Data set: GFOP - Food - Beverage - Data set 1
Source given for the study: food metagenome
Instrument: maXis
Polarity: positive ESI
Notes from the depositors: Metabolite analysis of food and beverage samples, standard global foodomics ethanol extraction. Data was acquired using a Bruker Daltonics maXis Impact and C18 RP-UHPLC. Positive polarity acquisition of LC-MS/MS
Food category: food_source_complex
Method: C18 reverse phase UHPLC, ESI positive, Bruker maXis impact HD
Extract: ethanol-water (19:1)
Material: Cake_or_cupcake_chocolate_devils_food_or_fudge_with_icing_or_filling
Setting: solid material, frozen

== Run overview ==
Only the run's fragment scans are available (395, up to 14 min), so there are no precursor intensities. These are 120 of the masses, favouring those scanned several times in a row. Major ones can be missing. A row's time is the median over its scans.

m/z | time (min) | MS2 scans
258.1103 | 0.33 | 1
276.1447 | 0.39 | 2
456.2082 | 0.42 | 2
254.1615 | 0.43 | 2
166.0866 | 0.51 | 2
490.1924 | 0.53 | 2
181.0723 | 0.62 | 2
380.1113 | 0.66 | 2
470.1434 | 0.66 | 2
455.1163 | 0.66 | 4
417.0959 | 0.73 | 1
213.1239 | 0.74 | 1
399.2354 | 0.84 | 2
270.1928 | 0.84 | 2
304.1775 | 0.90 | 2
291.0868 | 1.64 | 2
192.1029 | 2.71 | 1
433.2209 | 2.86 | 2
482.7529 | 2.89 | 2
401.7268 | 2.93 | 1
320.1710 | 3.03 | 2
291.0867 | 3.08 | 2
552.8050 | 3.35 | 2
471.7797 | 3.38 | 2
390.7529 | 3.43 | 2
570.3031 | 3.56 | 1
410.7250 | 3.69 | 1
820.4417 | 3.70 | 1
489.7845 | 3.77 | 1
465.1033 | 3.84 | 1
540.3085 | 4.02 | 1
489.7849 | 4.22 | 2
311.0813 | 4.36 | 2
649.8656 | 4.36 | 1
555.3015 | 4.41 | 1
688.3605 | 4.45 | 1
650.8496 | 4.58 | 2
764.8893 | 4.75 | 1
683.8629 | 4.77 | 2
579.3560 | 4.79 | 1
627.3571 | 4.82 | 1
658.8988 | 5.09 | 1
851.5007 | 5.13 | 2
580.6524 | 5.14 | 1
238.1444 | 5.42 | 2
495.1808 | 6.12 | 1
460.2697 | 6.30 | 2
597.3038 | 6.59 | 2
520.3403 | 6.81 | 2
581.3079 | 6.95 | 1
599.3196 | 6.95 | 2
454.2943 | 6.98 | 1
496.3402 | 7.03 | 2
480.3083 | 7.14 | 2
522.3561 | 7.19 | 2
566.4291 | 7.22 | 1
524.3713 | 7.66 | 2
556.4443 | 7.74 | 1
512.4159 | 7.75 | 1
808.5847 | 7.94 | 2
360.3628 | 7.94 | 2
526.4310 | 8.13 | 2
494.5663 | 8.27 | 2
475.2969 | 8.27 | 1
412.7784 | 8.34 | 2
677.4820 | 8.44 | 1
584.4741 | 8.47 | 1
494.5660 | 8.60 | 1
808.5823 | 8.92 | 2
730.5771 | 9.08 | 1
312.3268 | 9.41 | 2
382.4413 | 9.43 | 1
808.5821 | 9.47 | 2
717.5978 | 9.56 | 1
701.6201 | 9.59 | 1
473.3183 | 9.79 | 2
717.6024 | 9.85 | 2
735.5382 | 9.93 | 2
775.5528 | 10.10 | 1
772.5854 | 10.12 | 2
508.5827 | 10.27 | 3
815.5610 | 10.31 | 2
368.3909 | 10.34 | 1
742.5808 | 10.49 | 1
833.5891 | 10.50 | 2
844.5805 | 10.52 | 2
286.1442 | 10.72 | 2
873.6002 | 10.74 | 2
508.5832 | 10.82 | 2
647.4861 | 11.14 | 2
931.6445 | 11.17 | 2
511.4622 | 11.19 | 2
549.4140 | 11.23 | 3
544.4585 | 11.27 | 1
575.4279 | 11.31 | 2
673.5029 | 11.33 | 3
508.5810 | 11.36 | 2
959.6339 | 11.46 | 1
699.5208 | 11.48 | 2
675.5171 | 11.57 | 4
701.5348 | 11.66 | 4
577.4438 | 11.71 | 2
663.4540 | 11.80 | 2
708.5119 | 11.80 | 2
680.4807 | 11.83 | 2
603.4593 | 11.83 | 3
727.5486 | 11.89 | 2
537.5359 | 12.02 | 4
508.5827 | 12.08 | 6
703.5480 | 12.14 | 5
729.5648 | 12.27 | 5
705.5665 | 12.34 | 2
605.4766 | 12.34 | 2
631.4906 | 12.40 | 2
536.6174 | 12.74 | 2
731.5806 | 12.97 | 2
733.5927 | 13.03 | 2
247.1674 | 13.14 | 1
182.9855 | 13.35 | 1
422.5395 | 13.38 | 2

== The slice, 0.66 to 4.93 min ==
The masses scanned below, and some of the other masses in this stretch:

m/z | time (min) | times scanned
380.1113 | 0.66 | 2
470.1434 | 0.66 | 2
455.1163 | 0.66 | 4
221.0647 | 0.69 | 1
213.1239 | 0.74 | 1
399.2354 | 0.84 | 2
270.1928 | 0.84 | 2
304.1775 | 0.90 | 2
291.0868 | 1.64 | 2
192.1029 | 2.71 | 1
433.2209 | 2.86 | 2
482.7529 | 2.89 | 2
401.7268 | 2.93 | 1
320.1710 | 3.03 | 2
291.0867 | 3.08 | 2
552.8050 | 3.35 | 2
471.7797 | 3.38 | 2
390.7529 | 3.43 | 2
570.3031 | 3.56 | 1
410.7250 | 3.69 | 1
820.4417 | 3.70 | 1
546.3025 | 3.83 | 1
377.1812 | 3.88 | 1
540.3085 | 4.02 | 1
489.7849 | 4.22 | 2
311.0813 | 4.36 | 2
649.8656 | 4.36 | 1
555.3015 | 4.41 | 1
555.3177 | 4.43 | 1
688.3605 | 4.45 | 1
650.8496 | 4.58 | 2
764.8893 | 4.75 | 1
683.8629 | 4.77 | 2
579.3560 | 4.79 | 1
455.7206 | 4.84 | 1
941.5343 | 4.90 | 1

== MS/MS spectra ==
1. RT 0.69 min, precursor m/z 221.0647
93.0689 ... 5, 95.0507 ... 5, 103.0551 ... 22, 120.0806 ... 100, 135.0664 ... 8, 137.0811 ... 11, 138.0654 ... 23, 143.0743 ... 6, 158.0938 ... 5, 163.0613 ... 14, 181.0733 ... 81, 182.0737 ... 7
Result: Low-mass fragments fit 103.0551 C8H7+. No formula scored well. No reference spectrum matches.

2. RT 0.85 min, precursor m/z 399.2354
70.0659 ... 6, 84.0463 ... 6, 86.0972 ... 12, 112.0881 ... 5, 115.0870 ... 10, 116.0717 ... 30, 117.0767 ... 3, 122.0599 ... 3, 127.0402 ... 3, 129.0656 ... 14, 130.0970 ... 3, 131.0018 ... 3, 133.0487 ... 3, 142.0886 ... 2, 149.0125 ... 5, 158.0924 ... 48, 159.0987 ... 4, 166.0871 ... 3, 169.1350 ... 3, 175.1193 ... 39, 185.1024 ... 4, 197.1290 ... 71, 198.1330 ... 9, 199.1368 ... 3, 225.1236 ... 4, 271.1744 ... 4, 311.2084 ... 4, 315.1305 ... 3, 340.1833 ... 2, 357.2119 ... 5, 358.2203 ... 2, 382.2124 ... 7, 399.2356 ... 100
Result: C17H31N6O5+; most likely C17H30N6O5 as [M+H]+. No structure assigned. (p = 0.97). Class: Polypeptides.
Peak formulas, by exact mass:
- 399.2356 = C17H31N6O5+ precursor
- 311.2084 = C15H27N4O3+ loss of C2H4N2O2
- 225.1236 = C11H17N2O3+ loss of C6H14N4O2
- 197.1290 = C10H17N2O2+
- 175.1193 = C6H15N4O2+
- 158.0924 = C6H12N3O2+
- 129.0656 = C5H9N2O2+
- 116.0717 = C5H10NO2+
- 115.0870 = C5H11N2O+
- 86.0972 = C5H12N+
- 70.0659 = C4H8N+
Structure candidates for C17H30N6O5 [M+H]+, most likely first:
- CC(C)CC(NC(=O)C1CCC(=O)N1)C(=O)NC(CCCN=C(N)N)C(=O)O (45%)
- Pyroglutamylisoleucylarginine, CCC(C)C(NC(=O)C1CCC(=O)N1)C(=O)NC(CCCN=C(N)N)C(=O)O (12%)
- something else (43%)

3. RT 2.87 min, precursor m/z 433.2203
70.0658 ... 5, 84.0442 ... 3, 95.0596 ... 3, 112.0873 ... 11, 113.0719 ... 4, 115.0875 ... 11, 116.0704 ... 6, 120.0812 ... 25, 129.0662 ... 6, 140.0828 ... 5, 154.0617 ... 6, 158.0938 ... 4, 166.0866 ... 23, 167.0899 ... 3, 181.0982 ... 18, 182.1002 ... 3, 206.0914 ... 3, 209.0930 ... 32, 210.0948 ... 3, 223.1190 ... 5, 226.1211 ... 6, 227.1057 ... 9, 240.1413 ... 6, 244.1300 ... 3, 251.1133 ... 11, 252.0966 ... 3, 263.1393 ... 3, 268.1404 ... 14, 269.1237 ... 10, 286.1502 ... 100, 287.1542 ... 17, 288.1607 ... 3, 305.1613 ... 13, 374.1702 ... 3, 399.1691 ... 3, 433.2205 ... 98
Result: C20H29N6O5+; most likely C20H28N6O5 as [M+H]+. No structure assigned. (p = 0.97). Class: Polypeptides.
Peak formulas, by exact mass:
- 433.2205 = C20H29N6O5+ precursor
- 305.1613 = C15H21N4O3+ loss of C5H8N2O2
- 286.1502 = C11H20N5O4+ loss of C9H9NO
- 269.1237 = C11H17N4O4+ loss of C9H12N2O
- 268.1404 = C11H18N5O3+ loss of C9H11NO2
- 251.1133 = C11H15N4O3+ loss of C9H14N2O2
- 223.1190 = C10H15N4O2+
- 209.0930 = C10H13N2O3+
- 181.0982 = C9H13N2O2+
- 166.0866 = C9H12NO2+
- 154.0617 = C6H8N3O2+
- 140.0828 = C6H10N3O+
- 129.0662 = C5H9N2O2+
- 120.0812 = C8H10N+
- 116.0704 = C5H10NO2+
- 115.0875 = C5H11N2O+
- 113.0719 = C5H9N2O+
- 112.0873 = C5H10N3+
- 70.0658 = C4H8N+
Structure candidates, most likely first:
- N=C(N)NCCCC(NC(=O)C1CCC(=O)N1)C(=O)NC(Cc1ccccc1)C(=O)O as [M+H]+ (in silico) (14%)
- Glu-Arg-Phe, NC(N)=NCCCC(NC(=O)C(N)CCC(=O)O)C(=O)NC(Cc1ccccc1)C(=O)O as [M+H-H2O]+ (4%)
- something else (82%)

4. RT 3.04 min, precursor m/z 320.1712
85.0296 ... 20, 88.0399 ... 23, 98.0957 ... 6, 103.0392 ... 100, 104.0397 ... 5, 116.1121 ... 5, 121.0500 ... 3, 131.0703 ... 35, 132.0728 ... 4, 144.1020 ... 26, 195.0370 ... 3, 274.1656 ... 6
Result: C14H26NO7+; most likely C14H25NO7 as [M+H]+. No structure assigned. (p = 0.97).
Peak formulas, by exact mass:
- 274.1656 = C13H24NO5+ loss of CH2O2
- 144.1020 = C7H14NO2+ loss of C7H12O5
- 131.0703 = C6H11O3+ loss of C8H15NO4
- 103.0392 = C4H7O3+
- 98.0957 = C6H12N+
- 88.0399 = C3H6NO2+

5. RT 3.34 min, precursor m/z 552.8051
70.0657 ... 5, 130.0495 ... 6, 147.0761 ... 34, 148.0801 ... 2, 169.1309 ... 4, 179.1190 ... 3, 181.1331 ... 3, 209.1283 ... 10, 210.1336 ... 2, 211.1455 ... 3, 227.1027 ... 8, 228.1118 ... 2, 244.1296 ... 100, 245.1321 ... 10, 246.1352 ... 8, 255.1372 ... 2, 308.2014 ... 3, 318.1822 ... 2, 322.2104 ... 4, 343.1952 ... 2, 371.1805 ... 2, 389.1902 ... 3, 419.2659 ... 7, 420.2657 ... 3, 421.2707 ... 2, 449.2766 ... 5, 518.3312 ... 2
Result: Low-mass fragments fit 147.0761 C5H11N2O3+, 130.0495 C5H8NO3+, 70.0657 C4H8N+. No formula scored well. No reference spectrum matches.

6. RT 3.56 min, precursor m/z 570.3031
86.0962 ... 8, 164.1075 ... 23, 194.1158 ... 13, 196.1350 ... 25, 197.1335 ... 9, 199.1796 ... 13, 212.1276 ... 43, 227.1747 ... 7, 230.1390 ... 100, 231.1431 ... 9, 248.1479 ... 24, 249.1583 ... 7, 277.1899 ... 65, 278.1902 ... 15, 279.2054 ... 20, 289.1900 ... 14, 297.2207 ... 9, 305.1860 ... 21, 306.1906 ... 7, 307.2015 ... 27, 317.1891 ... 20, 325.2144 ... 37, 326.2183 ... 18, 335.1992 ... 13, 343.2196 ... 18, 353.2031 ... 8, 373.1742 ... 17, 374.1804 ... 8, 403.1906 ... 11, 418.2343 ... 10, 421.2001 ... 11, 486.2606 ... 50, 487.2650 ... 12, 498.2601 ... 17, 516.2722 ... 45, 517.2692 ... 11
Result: Mass differences fit 3 H2O to 516.2722. Low-mass fragments fit 164.1075 C10H14NO+, 86.0962 C5H12N+. No formula scored well. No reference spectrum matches.

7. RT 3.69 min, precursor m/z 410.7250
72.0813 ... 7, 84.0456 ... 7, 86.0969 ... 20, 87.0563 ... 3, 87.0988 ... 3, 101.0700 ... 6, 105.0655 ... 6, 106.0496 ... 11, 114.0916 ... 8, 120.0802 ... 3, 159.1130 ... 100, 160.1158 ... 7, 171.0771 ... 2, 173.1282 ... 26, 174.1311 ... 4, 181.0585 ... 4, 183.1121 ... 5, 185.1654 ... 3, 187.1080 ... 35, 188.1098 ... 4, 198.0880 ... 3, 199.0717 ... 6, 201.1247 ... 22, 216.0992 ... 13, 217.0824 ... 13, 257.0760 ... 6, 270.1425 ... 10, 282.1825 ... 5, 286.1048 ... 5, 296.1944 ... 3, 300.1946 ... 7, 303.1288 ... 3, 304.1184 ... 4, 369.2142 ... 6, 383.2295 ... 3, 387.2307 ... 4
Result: Low-mass fragments fit 159.1130 C7H15N2O2+, 114.0916 C6H12NO+, 106.0496 C3H8NO3+, 105.0655 C3H9N2O2+, 86.0969 C5H12N+, 72.0813 C4H10N+. Possible markers: 86.0969 (leucine or isoleucine immonium). No formula scored well. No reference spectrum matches.

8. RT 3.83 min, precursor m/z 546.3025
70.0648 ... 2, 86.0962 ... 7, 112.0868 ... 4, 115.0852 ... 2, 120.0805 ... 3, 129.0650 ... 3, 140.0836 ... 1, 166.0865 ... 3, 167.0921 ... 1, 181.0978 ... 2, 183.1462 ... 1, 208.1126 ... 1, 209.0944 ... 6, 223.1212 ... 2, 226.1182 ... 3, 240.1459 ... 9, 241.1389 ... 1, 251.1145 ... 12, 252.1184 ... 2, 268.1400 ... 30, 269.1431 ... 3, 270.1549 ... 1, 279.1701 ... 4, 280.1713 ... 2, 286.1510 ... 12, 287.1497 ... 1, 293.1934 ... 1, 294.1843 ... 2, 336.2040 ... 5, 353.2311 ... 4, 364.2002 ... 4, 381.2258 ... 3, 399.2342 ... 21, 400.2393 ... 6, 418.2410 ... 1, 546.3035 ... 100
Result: C26H40N7O6+; most likely C26H39N7O6 as [M+H]+. No structure assigned. (p = 0.97). Class: Polypeptides.
Peak formulas, by exact mass:
- 546.3035 = C26H40N7O6+ precursor
- 399.2342 = C17H31N6O5+ loss of C9H9NO
- 381.2258 = C17H29N6O4+ loss of C9H11NO2
- 353.2311 = C16H29N6O3+ loss of C10H11NO3
- 336.2040 = C16H26N5O3+
- 286.1510 = C11H20N5O4+
- 279.1701 = C15H23N2O3+
- 268.1400 = C11H18N5O3+
- 251.1145 = C11H15N4O3+
- 240.1459 = C10H18N5O2+
- 226.1182 = C10H16N3O3+
- 209.0944 = C13H11N3+•
- 208.1126 = C15H14N+
- 181.0978 = C9H13N2O2+
- 166.0865 = C9H12NO2+
- 120.0805 = C8H10N+
- 112.0868 = C5H10N3+
- 86.0962 = C5H12N+
- 70.0648 = C4H8N+
Structure candidates for C26H39N7O6 [M+H]+, most likely first:
- CC(C)CC(NC(=O)C(CCCNC(=N)N)NC(=O)C1CCC(=O)N1)C(=O)NC(Cc1ccccc1)C(=O)O (in silico) (9%)
- CCC(C)C(NC(=O)C(CCCNC(=N)N)NC(=O)C1CCC(=O)N1)C(=O)NC(Cc1ccccc1)C(=O)O (in silico) (8%)
- something else (83%)

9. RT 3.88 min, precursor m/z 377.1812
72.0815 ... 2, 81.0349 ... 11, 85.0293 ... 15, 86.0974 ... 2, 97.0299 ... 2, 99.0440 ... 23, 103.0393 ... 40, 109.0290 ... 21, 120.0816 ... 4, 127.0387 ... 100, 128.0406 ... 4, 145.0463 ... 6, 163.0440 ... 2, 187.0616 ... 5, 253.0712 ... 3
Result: Composition C17H29O9+; not identified further. (p = 0.93).
Peak formulas, by exact mass:
- 127.0387 = C6H7O3+
- 109.0290 = C6H5O2+
- 103.0393 = C4H7O3+
- 99.0440 = C5H7O2+
- 85.0293 = C4H5O2+
Structure candidates for C17H30O10 [M+H-H2O]+, most likely first:
- CCCC(C)OC1OC(COC(=O)CC(C)(O)CC(=O)O)C(O)C(O)C1O (11%)
- something else (89%)

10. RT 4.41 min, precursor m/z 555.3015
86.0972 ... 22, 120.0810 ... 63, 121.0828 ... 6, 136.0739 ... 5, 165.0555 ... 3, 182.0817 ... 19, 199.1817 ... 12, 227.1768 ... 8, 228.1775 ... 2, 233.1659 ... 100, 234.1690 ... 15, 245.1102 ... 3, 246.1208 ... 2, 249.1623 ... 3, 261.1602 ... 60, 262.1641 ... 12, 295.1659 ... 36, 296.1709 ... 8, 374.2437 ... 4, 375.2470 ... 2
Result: Low-mass fragments fit 120.0810 C8H10N+, 86.0972 C5H12N+. Possible markers: 120.0810 (phenylalanine immonium), 86.0972 (leucine or isoleucine immonium). No formula scored well. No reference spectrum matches.

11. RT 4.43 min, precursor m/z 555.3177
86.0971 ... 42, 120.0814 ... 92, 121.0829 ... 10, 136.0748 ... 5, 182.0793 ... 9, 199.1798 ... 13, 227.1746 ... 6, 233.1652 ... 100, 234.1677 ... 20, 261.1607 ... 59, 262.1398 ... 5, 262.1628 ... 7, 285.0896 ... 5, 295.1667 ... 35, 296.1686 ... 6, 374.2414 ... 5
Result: C30H43N4O6+; most likely C30H42N4O6 as [M+H]+. No structure assigned. (p = 1.00). Class: Polypeptides.
Peak formulas, by exact mass:
- 295.1667 = C15H23N2O4+
- 262.1398 = C10H20N3O5+
- 261.1607 = C15H21N2O2+
- 233.1652 = C14H21N2O+
- 120.0814 = C8H10N+
- 86.0971 = C5H12N+
Structure candidates for C30H42N4O6 [M+H]+, most likely first:
- CC(C)CC(NC(=O)C(N)Cc1ccccc1)C(=O)NC(CC(C)C)C(=O)NC(Cc1ccc(O)cc1)C(=O)O (in silico) (7%)
- CCC(C)C(NC(=O)C(N)Cc1ccccc1)C(=O)NC(CC(C)C)C(=O)NC(Cc1ccc(O)cc1)C(=O)O (in silico) (4%)
- something else (89%)

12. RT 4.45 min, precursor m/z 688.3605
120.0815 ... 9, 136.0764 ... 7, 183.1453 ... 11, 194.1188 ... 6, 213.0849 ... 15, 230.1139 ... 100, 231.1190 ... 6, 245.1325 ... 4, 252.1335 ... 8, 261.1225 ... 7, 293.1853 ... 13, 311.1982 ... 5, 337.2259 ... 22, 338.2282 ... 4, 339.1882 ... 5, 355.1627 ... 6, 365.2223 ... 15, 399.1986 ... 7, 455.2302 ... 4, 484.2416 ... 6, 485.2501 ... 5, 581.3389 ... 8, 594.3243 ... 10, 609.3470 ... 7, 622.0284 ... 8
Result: Low-mass fragments fit 136.0764 C8H10NO+, 120.0815 C8H10N+. No formula scored well. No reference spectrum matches.

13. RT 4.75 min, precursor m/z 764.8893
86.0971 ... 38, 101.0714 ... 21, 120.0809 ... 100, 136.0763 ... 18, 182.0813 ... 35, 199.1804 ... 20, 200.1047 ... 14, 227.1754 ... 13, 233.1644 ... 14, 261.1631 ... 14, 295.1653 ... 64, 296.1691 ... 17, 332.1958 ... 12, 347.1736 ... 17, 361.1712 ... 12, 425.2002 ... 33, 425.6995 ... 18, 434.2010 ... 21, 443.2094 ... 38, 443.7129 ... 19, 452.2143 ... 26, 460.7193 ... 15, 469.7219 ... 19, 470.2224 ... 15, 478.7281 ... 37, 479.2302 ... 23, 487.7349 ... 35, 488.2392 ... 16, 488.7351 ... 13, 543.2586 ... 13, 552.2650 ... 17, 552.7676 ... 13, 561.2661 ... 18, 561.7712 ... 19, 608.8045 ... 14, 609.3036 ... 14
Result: Low-mass fragments fit 136.0763 C8H10NO+, 120.0809 C8H10N+, 101.0714 C4H9N2O+, 86.0971 C5H12N+. Possible markers: 136.0763 (tyrosine immonium), 120.0809 (phenylalanine immonium), 86.0971 (leucine or isoleucine immonium). No formula scored well. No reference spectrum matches.

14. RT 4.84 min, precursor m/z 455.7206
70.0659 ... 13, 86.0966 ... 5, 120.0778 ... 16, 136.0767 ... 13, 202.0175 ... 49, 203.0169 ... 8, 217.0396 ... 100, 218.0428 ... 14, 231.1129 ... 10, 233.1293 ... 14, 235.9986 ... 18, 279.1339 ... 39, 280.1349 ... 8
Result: Low-mass fragments fit 136.0767 C8H10NO+, 86.0966 C5H12N+, 70.0659 C4H8N+. No formula scored well. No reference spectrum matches.

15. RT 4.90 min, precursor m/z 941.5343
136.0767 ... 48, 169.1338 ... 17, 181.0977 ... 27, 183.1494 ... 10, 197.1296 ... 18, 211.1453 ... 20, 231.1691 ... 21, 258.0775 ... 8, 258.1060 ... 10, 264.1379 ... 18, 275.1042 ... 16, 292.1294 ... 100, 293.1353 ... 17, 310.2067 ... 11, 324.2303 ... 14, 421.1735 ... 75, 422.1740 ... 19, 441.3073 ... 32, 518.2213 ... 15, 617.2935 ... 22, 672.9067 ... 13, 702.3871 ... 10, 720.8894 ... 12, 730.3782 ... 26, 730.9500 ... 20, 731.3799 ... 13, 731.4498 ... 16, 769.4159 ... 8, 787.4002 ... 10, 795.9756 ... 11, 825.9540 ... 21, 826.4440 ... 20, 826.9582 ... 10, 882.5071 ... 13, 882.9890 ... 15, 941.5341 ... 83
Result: Low-mass fragments fit 169.1338 C9H17N2O+, 136.0767 C8H10NO+. Possible markers: 136.0767 (tyrosine immonium). No formula scored well. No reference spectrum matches.

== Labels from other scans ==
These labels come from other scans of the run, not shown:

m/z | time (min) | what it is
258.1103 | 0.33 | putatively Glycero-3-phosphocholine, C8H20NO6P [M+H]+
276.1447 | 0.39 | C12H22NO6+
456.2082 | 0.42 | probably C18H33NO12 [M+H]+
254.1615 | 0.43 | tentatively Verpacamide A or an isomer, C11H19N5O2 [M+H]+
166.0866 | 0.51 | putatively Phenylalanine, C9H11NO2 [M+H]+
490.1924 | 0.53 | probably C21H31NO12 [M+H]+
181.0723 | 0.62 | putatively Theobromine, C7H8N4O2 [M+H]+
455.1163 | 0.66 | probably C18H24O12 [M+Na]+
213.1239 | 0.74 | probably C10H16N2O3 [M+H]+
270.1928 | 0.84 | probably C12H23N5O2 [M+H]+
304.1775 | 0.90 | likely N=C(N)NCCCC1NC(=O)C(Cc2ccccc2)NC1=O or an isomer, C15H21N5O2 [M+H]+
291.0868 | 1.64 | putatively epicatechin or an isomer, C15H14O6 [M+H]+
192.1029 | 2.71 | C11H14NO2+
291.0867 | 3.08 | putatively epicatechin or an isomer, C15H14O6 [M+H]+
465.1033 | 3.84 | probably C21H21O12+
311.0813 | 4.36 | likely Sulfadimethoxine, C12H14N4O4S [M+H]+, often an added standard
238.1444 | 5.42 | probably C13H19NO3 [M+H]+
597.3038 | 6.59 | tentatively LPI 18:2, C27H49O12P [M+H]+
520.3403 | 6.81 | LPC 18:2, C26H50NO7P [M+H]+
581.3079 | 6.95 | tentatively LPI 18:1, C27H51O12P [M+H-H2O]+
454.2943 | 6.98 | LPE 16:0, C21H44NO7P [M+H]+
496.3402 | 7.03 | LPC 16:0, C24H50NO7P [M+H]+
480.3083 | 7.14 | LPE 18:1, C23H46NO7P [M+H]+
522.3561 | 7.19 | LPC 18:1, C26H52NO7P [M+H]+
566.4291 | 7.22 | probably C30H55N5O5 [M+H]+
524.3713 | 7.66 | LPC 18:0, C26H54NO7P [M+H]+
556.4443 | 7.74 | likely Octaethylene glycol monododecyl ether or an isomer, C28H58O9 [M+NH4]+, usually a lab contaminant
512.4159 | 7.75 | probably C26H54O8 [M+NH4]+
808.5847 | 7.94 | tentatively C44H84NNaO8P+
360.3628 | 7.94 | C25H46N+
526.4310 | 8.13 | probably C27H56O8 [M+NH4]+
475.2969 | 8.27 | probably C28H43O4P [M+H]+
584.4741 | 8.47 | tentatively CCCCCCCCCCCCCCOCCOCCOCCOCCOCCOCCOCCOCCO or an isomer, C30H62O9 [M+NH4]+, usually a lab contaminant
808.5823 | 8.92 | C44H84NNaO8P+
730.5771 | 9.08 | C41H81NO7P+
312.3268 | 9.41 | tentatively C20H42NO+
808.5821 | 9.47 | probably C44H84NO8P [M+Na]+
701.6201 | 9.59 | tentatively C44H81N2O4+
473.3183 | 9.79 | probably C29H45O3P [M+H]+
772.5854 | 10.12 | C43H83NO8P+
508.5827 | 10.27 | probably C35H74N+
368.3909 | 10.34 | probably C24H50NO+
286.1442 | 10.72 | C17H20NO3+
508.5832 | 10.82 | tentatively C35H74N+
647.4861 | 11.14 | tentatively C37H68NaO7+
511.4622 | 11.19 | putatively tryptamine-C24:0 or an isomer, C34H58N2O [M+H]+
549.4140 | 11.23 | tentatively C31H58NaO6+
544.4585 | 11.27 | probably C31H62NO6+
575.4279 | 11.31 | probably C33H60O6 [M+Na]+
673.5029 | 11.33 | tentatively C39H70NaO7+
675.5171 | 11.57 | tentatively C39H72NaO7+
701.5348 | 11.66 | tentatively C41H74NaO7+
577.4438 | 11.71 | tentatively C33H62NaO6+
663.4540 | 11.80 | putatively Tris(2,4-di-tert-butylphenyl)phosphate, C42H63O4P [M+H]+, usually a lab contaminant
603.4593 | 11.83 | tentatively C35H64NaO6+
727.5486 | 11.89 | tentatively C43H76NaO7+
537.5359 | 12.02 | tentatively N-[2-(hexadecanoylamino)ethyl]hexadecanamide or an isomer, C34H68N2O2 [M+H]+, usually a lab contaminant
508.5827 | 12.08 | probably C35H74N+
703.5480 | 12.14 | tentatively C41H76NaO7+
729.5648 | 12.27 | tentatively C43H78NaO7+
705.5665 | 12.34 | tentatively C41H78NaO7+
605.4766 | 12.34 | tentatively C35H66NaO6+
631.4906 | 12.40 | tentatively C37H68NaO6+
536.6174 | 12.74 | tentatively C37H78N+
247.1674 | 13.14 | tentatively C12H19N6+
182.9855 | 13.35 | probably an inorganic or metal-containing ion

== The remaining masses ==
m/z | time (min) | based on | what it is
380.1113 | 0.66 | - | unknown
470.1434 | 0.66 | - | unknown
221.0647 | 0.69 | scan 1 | unknown
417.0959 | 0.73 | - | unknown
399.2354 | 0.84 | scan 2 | probably C17H30N6O5 [M+H]+
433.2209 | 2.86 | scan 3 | probably C20H28N6O5 [M+H]+
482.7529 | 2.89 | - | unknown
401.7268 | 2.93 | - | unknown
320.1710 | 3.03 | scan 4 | probably C14H25NO7 [M+H]+
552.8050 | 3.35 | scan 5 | unknown
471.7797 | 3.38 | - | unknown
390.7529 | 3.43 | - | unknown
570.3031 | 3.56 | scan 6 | unknown
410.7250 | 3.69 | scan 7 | unknown
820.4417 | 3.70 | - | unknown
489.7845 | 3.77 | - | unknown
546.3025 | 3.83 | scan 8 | probably C26H39N7O6 [M+H]+
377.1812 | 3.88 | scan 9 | C17H29O9+
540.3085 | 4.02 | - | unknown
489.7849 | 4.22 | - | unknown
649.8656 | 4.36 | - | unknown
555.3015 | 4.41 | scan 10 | unknown
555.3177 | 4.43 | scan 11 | probably C30H42N4O6 [M+H]+
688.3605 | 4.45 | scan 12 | unknown
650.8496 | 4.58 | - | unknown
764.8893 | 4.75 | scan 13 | unknown
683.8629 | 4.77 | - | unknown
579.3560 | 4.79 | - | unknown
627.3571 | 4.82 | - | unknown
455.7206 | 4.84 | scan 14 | unknown
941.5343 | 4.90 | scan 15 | unknown
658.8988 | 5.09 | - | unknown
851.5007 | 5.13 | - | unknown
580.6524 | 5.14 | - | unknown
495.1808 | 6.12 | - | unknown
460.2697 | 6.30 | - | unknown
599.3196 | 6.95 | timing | probably [M+H]+ of the molecule that gives 581.3079 (tentatively LPI 18:1)
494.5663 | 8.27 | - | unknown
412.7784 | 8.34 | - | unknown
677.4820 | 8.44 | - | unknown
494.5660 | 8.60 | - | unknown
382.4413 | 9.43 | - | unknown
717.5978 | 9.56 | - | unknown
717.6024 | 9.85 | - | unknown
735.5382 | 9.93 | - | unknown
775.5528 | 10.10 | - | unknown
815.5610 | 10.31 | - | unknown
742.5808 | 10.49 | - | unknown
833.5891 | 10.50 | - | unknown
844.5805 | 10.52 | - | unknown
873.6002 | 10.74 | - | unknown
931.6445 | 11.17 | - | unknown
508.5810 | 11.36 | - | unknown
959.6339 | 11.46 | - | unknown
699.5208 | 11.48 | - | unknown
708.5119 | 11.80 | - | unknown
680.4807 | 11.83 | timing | probably [M+NH4]+ of the molecule that gives 663.4540 (putatively Tris(2,4-di-tert-butylphenyl)phosphate), usually a lab contaminant
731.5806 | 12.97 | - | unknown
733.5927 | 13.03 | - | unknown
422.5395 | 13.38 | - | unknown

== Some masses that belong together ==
- At 6.95 min, 2 masses probably come from one molecule, tentatively LPI 18:1 (C27H51O12P): 581.3079 [M+H-H2O]+ and 599.3196 [M+H]+.
- At 11.80 min, 2 masses probably come from one molecule, putatively Tris(2,4-di-tert-butylphenyl)phosphate (C42H63O4P), usually a lab contaminant: 663.4540 [M+H]+ and 680.4807 [M+NH4]+.